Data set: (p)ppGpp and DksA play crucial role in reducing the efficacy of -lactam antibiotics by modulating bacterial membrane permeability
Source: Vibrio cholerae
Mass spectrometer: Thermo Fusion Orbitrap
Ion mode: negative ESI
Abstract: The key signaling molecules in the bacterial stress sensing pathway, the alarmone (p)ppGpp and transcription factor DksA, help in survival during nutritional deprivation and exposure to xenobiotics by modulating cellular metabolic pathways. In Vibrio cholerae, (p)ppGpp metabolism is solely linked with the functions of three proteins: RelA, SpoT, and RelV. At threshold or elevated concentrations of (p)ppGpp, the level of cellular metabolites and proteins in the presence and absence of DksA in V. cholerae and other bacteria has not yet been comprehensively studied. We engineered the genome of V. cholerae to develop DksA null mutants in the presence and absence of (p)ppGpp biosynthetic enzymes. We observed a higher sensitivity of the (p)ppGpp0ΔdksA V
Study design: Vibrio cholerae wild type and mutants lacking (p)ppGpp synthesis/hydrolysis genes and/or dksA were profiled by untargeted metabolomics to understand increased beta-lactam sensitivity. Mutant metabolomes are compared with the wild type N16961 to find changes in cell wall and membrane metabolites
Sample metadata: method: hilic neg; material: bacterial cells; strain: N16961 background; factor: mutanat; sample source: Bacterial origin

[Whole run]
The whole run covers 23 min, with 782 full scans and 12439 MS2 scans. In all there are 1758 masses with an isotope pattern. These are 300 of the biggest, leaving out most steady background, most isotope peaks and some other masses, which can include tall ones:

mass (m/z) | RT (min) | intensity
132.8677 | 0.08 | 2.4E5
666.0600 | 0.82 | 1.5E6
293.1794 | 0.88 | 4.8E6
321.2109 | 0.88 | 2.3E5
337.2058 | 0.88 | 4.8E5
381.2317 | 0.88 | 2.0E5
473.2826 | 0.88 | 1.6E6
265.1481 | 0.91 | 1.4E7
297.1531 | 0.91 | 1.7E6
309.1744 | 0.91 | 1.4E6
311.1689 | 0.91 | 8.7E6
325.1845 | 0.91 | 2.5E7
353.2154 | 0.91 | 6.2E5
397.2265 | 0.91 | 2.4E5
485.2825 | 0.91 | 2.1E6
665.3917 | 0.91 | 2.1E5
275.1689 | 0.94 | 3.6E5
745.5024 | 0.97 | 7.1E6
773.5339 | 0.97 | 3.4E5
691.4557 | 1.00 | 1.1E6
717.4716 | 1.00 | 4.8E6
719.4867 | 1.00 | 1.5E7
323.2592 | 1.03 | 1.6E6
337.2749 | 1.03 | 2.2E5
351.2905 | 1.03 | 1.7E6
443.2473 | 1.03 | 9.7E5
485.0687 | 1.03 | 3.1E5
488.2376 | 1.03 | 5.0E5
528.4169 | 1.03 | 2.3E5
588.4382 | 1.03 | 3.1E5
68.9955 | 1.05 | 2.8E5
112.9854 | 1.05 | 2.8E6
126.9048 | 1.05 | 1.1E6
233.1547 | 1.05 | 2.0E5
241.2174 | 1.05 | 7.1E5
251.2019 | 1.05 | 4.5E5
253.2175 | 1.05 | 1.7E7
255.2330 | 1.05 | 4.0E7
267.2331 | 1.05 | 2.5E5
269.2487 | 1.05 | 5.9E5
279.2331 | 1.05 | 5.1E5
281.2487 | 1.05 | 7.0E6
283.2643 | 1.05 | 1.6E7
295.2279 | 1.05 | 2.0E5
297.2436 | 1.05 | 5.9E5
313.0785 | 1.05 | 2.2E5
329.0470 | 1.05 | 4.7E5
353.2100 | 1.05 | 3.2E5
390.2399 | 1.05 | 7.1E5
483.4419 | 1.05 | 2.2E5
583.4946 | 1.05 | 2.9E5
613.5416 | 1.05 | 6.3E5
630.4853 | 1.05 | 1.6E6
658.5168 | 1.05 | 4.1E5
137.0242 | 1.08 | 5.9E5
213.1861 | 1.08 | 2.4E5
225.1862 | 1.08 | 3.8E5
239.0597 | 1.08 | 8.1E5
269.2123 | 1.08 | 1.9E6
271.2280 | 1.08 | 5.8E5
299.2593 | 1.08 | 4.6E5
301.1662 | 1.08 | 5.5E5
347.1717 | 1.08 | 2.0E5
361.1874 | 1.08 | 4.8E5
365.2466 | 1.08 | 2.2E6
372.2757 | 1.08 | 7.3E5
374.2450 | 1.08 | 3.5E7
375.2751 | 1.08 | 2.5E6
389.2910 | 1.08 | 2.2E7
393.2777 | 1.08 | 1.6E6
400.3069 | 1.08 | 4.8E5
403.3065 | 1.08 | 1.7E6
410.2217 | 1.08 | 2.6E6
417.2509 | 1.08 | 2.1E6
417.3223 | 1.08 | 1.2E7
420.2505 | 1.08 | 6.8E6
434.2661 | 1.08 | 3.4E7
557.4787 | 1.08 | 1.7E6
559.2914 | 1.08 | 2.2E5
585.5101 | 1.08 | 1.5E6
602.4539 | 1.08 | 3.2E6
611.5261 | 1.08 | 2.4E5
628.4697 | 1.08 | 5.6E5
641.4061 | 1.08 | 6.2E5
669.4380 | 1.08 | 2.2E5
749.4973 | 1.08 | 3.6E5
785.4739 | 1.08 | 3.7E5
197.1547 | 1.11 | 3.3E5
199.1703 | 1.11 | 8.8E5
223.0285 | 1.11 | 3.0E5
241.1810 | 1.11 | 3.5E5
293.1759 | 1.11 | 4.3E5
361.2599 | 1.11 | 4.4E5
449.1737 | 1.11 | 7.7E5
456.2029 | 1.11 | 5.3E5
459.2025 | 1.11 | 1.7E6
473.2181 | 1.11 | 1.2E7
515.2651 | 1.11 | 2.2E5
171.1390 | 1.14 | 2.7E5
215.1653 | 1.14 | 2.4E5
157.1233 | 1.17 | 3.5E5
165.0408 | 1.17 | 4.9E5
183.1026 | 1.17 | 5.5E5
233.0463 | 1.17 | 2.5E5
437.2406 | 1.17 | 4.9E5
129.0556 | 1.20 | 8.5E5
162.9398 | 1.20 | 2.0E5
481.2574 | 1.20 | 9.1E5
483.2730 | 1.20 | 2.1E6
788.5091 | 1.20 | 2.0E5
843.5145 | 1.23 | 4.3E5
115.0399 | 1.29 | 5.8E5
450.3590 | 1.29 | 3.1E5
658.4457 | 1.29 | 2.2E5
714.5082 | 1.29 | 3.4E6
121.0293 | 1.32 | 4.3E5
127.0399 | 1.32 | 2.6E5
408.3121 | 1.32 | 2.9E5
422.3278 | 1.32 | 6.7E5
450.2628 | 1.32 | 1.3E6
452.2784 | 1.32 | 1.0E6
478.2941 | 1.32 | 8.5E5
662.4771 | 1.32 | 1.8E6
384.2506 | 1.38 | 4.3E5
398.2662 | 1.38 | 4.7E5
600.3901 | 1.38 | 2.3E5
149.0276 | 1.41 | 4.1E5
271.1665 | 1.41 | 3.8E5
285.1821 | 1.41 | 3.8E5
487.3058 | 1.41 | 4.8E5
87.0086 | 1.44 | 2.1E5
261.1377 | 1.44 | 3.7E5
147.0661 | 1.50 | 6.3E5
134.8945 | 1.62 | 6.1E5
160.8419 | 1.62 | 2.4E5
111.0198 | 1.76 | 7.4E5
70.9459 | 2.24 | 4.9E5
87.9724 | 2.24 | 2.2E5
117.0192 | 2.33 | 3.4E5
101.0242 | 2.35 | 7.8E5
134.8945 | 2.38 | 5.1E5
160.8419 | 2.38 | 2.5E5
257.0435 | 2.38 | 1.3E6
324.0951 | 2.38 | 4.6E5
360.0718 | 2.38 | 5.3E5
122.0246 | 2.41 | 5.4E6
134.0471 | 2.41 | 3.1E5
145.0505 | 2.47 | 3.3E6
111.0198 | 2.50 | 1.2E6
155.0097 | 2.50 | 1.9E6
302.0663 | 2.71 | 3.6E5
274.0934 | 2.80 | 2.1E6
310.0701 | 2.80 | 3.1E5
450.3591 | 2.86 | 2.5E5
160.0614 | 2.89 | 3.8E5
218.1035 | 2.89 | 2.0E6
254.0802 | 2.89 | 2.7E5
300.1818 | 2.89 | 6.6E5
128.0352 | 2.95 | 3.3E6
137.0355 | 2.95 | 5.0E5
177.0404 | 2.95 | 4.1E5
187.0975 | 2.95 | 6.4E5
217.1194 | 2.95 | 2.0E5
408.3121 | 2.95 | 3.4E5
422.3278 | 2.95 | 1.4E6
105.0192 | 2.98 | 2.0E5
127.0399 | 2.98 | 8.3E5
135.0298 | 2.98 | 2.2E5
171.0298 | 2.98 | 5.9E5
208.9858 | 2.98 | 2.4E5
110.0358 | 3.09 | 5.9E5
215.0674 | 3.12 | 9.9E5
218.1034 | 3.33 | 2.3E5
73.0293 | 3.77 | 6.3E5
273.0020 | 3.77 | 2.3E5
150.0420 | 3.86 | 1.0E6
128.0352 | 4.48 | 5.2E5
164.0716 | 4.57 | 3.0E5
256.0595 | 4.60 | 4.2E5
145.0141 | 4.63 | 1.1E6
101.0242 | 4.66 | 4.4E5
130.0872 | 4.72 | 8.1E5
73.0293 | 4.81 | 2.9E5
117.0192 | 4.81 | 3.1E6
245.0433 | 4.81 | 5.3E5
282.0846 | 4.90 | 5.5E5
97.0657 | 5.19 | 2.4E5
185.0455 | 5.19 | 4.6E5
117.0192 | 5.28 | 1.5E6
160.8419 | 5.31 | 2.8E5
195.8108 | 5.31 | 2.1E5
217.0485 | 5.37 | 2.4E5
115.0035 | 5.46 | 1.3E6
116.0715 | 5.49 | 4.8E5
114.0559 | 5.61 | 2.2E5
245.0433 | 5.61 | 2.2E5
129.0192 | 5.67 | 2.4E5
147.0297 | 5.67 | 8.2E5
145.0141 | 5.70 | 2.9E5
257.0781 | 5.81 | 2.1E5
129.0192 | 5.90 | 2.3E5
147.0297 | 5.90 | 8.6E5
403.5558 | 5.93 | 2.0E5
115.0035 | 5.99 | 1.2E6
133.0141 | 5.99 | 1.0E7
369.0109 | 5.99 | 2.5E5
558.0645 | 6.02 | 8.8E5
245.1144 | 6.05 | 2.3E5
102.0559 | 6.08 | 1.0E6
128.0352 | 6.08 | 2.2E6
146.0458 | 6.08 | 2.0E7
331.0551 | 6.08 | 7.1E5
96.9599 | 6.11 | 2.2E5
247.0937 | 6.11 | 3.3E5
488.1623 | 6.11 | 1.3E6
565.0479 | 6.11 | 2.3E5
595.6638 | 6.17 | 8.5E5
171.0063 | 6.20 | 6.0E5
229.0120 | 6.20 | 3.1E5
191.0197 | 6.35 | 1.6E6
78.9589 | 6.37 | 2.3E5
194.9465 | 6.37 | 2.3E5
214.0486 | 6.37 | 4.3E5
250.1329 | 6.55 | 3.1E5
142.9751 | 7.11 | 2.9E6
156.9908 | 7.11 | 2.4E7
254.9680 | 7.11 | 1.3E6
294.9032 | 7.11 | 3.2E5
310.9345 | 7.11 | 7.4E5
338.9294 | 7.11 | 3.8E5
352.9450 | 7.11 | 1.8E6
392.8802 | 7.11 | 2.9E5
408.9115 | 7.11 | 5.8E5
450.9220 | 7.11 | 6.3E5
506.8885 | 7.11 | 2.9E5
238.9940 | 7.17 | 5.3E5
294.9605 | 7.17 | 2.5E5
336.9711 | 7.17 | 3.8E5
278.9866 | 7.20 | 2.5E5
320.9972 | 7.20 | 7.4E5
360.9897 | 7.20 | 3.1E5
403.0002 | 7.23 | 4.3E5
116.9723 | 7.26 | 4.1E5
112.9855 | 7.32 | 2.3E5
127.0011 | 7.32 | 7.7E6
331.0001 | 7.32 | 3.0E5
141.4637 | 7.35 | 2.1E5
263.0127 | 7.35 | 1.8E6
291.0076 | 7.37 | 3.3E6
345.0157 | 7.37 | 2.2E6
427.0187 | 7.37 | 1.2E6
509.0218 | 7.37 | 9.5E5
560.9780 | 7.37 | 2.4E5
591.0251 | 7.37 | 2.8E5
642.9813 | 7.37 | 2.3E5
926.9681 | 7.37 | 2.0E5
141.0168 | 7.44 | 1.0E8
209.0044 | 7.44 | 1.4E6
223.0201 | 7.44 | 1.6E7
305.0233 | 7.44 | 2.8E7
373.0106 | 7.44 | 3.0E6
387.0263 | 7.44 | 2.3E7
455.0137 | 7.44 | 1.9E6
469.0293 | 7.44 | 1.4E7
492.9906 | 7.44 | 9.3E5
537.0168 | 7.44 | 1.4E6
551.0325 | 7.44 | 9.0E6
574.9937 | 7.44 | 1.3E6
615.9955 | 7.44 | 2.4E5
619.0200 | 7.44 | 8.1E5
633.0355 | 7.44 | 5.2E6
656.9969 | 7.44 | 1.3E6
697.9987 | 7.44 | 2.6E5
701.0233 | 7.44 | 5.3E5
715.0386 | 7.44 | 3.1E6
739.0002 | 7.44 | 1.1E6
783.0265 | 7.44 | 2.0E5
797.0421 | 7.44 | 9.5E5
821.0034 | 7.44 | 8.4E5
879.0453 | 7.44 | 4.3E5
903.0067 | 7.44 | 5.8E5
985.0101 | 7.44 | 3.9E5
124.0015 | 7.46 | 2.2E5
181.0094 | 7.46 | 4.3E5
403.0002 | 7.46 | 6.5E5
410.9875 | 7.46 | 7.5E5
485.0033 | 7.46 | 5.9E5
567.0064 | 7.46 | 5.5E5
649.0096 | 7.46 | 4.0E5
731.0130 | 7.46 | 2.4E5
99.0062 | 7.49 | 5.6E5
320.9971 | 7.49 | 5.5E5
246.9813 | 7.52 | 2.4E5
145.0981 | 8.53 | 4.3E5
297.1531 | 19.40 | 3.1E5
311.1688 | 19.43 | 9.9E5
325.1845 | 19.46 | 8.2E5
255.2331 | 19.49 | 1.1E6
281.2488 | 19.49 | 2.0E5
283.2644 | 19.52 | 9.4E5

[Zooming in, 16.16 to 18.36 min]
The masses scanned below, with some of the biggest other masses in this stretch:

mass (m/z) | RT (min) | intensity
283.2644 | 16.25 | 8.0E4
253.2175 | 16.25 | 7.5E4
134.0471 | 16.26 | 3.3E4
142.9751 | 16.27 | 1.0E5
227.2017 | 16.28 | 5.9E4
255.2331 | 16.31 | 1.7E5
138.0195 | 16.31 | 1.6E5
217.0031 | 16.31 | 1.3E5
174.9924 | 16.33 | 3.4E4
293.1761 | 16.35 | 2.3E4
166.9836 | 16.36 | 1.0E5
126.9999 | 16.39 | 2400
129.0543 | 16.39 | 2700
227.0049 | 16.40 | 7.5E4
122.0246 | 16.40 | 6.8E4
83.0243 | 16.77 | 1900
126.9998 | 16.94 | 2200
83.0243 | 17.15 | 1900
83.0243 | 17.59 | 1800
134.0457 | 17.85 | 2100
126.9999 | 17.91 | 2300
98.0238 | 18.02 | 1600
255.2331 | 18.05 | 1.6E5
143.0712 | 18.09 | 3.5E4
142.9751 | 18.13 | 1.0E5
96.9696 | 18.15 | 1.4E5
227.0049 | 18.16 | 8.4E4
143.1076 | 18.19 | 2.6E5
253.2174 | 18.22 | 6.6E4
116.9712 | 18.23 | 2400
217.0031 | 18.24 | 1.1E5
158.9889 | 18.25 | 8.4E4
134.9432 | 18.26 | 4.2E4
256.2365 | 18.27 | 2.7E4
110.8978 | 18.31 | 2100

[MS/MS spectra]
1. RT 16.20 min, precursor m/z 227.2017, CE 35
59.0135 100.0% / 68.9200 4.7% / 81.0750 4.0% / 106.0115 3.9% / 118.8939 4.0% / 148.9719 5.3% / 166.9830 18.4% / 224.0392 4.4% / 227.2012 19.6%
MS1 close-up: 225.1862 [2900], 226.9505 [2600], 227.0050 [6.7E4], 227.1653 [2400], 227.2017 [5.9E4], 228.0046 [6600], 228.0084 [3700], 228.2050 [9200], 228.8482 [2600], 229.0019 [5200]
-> C14H27O2-; most likely C14H28O2 as [M-H]-. No structure assigned. Confidence 0.93.
Structure candidates for C14H28O2 [M-H]-, most likely first: 11% Dodecyl acetate, CCCCCCCCCCCCOC(C)=O; 10% Myristic acid, CCCCCCCCCCCCCC(=O)O; 79% not listed
Fragment ions: m/z 227.2012 C14H27O2- (precursor); m/z 59.0135 C2H3O2-

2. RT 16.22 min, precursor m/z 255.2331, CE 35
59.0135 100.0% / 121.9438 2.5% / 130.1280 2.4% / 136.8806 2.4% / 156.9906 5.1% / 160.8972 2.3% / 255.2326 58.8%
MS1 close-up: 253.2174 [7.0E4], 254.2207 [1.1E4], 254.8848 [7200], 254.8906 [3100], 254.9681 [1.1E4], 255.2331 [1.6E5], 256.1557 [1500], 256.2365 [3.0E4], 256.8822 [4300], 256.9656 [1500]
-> C16H31O2-; most likely C16H32O2 as [M-H]-. No structure assigned. Confidence 0.95.
Structure candidates for C16H32O2 [M-H]-, most likely first: 15% Tetradecyl acetate, CCCCCCCCCCCCCCOC(C)=O; 4% tetradecan-2-yl acetate, CCCCCCCCCCCCC(C)OC(C)=O; 3% tetradecan-5-yl acetate, CCCCCCCCCC(CCCC)OC(C)=O; 78% not listed
Fragment ions: m/z 255.2326 C16H31O2- (precursor); m/z 59.0135 C2H3O2-

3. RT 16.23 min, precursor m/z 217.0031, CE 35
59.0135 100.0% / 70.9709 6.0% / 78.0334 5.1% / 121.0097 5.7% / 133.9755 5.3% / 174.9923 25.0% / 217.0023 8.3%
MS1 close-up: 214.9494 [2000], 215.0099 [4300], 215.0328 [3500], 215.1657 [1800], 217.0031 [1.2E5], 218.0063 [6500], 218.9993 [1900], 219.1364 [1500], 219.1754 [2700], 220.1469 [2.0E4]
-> Mass differences fit C2H2O to 174.9923. Candidate ion formulas, none certain: C4H11O6P2-, score 0.17.

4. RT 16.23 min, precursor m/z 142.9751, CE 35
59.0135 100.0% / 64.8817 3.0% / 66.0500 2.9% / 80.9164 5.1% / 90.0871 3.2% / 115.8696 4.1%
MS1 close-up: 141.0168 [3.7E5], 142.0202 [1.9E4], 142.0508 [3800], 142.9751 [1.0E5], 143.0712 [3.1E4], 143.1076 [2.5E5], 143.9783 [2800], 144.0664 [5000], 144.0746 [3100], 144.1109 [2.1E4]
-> Tentative composition C2H4ClO5-. This ion alone may not settle the call. Confidence 0.79. The spectrum may be mixed.

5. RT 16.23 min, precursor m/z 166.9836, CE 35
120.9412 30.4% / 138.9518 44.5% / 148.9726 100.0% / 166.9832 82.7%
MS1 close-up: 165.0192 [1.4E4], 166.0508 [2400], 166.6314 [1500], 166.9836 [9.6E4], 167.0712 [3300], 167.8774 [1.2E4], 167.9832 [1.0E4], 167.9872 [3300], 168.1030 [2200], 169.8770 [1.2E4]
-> Probably not a sample metabolite as such: iron adduct ion, FeC3H11O2S-. Confidence 0.82.

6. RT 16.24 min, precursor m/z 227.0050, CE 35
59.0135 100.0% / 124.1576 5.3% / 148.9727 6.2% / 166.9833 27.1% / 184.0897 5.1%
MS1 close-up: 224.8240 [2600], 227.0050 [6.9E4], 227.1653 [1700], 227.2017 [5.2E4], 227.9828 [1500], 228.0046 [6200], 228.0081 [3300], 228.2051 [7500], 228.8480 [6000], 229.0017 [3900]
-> Mass differences fit C2H4O2 to 166.9833. Candidate ion formulas, none certain: C8H8N2O2PS-, score 0.08.

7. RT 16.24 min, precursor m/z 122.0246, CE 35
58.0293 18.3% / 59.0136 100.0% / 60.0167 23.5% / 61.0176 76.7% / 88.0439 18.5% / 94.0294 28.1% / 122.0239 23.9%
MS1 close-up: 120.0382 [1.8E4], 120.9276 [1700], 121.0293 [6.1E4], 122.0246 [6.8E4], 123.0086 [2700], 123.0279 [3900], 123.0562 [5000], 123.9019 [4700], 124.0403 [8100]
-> C6H4NO2-; most likely C6H5NO2 as [M-H]-. No structure assigned.

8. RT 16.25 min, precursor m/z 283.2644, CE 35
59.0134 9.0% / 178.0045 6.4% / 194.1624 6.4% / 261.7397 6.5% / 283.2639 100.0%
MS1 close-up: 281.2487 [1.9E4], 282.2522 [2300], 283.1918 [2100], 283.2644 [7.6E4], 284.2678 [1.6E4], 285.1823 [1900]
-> C18H35O2-; most likely C18H36O2 as [M-H]-. No structure assigned.

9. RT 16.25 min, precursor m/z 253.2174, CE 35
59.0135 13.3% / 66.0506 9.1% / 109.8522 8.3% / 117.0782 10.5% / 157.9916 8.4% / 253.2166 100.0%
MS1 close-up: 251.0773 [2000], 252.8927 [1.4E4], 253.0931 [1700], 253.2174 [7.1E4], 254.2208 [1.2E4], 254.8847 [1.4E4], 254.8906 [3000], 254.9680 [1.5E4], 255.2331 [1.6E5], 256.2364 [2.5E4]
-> C16H29O2-; most likely C16H30O2 as [M-H]-. No structure assigned.

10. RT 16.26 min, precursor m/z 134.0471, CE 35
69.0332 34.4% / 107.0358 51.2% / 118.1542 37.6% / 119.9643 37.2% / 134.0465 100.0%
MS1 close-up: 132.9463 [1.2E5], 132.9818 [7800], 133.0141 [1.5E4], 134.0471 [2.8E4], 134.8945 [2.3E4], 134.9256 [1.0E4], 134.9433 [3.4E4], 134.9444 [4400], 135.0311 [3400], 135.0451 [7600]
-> Tentative composition C5H4N5-.

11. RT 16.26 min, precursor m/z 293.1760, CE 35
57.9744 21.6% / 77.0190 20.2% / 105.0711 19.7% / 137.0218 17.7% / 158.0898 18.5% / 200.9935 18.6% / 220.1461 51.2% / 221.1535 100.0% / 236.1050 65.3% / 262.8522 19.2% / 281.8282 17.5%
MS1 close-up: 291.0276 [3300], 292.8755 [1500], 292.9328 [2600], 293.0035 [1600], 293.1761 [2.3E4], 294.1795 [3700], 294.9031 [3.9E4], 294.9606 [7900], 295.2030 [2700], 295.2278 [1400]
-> Composition C17H25O4-; not identified further. Confidence 0.99.
Fragment ions: m/z 236.1050 C13H16O4-•; m/z 221.1535 C14H21O2- loss of C3H4O2; m/z 220.1461 C14H20O2-•; m/z 105.0711 C8H9-

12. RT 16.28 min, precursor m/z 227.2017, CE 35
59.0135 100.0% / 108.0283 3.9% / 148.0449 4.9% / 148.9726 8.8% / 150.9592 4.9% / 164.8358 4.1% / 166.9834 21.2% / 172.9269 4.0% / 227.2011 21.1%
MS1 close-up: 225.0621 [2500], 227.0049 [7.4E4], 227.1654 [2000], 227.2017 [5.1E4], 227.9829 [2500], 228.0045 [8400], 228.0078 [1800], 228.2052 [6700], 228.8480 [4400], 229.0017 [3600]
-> C14H27O2-; most likely C14H28O2 as [M-H]-. No structure assigned. Confidence 0.93.
Structure candidates for C14H28O2 [M-H]-, most likely first: 11% Dodecyl acetate, CCCCCCCCCCCCOC(C)=O; 10% Myristic acid, CCCCCCCCCCCCCC(=O)O; 79% not listed
Fragment ions: m/z 227.2011 C14H27O2- (precursor); m/z 59.0135 C2H3O2-

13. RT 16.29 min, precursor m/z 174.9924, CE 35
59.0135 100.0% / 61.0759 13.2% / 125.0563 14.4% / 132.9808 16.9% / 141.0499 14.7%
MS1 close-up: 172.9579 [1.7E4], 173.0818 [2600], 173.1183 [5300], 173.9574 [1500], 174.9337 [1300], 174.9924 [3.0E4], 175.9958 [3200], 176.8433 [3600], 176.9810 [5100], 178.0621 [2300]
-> Mass differences fit C2H2O to 132.9808.

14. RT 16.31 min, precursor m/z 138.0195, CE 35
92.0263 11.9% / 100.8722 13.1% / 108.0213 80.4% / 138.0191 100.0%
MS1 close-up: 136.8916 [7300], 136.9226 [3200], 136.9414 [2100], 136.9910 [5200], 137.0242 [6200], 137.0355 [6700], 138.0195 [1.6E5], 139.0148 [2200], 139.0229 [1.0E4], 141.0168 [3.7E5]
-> C6H4NO3-; most likely C6H5NO3 as [M-H]-. No structure assigned.

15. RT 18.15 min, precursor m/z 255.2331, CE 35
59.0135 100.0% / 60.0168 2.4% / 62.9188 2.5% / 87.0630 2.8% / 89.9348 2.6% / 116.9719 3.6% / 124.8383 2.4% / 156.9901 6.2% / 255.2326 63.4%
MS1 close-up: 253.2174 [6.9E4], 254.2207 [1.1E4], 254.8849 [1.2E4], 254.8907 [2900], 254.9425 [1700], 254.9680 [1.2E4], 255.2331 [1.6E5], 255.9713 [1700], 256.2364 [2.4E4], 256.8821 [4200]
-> Composition C16H31O2-; not identified further. A better scan would help confirm this. Confidence 0.98.
Structure candidates for C16H32O2 [M-H]-, most likely first: 20% Tetradecyl acetate, CCCCCCCCCCCCCCOC(C)=O; 3% tetradecan-2-yl acetate, CCCCCCCCCCCCC(C)OC(C)=O; 77% not listed
Fragment ions: m/z 255.2326 C16H31O2- (precursor); m/z 59.0135 C2H3O2-

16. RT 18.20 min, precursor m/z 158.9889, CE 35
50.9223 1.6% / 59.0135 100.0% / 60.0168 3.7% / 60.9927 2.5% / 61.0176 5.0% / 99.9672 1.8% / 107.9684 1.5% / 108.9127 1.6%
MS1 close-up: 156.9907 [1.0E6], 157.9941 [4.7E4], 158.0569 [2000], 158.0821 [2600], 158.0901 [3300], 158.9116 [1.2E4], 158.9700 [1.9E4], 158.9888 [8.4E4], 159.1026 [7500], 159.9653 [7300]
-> Candidate ion formulas, none certain: C3H8ClO3S-, score 0.15.

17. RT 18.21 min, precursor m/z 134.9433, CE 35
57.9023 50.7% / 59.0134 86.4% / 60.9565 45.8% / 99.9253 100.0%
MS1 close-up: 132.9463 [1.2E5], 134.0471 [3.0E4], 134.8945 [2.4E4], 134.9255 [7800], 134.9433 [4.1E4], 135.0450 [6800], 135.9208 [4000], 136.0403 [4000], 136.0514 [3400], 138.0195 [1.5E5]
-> Likely inorganic or metal-containing ion. Confidence 0.65. The spectrum may be mixed.

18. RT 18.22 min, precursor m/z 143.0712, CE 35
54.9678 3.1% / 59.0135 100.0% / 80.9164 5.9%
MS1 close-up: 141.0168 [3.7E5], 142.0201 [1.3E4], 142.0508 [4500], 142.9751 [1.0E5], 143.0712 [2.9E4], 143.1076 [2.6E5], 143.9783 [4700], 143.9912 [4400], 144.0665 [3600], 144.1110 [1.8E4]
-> C7H11O3-; most likely C7H12O3 as [M-H]-. No structure assigned. Confidence 0.89. The spectrum may be mixed.
Fragment ions: m/z 59.0135 C2H3O2- loss of C5H8O

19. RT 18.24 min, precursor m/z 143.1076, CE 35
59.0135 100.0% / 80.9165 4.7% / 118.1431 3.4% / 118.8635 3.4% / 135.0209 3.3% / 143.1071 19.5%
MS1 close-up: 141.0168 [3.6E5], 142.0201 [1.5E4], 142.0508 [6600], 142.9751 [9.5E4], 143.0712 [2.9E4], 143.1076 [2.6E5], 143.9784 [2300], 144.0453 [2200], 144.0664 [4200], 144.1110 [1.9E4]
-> C8H15O2-; most likely C8H16O2 as [M-H]-. No structure assigned. Confidence 0.75.
Structure candidates for C8H16O2 [M-H]-, most likely first: 25% Hexyl acetate, CCCCCCOC(C)=O; 75% not listed
Fragment ions: m/z 143.1071 C8H15O2- (precursor); m/z 59.0135 C2H3O2- loss of C6H12

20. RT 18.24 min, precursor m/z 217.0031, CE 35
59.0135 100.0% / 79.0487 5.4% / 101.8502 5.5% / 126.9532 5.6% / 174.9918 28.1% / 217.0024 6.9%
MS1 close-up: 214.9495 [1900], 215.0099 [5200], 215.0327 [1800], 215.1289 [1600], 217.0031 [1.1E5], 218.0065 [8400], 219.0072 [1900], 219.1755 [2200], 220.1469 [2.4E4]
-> Mass differences fit C2H2O to 174.9918.

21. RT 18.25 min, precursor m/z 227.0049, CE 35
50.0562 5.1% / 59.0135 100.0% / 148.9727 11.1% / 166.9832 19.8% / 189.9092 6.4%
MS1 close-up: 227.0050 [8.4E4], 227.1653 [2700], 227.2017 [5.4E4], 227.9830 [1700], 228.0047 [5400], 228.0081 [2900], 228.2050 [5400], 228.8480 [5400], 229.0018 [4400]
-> Mass differences fit C2H4O2 to 166.9832.

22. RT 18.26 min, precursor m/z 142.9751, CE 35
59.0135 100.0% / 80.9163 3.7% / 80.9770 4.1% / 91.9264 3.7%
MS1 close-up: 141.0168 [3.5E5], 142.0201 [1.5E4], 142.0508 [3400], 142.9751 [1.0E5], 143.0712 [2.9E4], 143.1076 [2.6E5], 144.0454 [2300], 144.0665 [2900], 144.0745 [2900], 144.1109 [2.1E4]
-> Tentative composition C2H4ClO5-. This ion alone may not settle the call. Confidence 0.74. The spectrum may be mixed.

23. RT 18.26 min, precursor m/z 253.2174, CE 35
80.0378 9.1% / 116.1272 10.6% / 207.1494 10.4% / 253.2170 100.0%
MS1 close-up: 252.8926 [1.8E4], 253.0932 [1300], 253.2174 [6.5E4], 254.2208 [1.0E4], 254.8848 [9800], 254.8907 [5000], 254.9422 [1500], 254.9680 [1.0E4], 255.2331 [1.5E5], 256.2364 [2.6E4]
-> Tentative composition C16H29O2-.

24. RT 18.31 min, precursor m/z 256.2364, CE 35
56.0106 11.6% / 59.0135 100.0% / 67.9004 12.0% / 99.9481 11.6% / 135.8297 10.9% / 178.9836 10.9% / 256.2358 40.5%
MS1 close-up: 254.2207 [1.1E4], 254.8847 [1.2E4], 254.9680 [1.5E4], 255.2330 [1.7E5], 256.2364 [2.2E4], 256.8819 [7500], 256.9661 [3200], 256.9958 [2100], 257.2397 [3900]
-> C16H31O2-; most likely C16H32O2 as [M-H]-. No structure assigned. What was isolated is the M+1 isotope of that ion. Confidence 0.88.

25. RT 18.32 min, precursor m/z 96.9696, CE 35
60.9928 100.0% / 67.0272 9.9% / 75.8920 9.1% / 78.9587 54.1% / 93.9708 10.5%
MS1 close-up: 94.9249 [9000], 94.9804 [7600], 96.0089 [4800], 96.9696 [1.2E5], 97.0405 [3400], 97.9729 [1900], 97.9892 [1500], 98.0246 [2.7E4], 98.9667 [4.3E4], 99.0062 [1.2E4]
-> CH2ClO3-; most likely CH3ClO3 as [M-H]-. No structure assigned. A better scan would help confirm this. Confidence 0.77.
Structure candidates, most likely first: 28% chloromethanetriol, OC(O)(O)Cl as [M-H]-; 9% Carbonic acid, O=C(O)O as [M+Cl]-; 63% not listed
Fragment ions: m/z 78.9587 CClO2- loss of H2O; m/z 60.9928 CHO3- loss of HCl

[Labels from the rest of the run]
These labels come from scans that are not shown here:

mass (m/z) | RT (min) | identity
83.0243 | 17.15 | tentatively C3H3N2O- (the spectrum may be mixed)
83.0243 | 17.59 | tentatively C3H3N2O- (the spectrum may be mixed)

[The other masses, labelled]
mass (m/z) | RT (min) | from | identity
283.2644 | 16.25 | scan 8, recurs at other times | probably C18H36O2 [M-H]- (perhaps background, or a peak's tail)
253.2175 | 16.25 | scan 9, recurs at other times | probably C16H30O2 [M-H]- (perhaps background, or a peak's tail)
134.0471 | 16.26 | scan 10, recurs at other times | tentatively C5H4N5- (perhaps background, or a peak's tail)
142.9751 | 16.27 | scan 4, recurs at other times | tentatively C2H4ClO5- (the spectrum may be mixed) (perhaps background, or a peak's tail)
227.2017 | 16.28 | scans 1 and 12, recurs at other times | probably C14H28O2 [M-H]- (perhaps background, or a peak's tail)
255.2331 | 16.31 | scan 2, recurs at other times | probably C16H32O2 [M-H]- (perhaps background, or a peak's tail)
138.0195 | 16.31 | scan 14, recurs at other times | probably C6H5NO3 [M-H]- (perhaps background, or a peak's tail)
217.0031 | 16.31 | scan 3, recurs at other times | no label (perhaps background, or a peak's tail)
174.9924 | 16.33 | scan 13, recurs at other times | no label (perhaps background, or a peak's tail)
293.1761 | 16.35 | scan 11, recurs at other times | C17H25O4- (perhaps background, or a peak's tail)
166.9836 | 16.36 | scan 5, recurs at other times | probably an iron adduct ion (perhaps background, or a peak's tail)
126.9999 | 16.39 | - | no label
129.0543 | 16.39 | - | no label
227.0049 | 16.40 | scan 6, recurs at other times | no label (perhaps background, or a peak's tail)
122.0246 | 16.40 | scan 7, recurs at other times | probably C6H5NO2 [M-H]- (perhaps background, or a peak's tail)
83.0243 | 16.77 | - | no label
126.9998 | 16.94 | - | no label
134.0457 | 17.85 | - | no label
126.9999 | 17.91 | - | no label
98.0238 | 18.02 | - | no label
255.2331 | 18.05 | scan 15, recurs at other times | probably C16H31O2- (perhaps background, or a peak's tail)
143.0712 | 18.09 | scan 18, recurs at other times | probably C7H12O3 [M-H]- (the spectrum may be mixed) (perhaps background, or a peak's tail)
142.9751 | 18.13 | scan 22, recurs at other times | tentatively C2H4ClO5- (the spectrum may be mixed) (perhaps background, or a peak's tail)
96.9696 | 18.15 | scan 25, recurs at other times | probably CH3ClO3 [M-H]- (perhaps background, or a peak's tail)
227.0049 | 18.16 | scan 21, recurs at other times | no label (perhaps background, or a peak's tail)
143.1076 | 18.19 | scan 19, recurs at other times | probably C8H16O2 [M-H]- (perhaps background, or a peak's tail)
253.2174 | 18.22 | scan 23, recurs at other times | tentatively C16H29O2- (perhaps background, or a peak's tail)
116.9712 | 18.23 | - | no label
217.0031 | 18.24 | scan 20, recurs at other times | no label (perhaps background, or a peak's tail)
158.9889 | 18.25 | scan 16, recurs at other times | no label (perhaps background, or a peak's tail)
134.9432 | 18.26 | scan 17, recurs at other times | probably an inorganic or metal-containing ion (perhaps background, or a peak's tail)
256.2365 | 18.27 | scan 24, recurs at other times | perhaps an isotope peak of C16H31O2- (perhaps background, or a peak's tail)
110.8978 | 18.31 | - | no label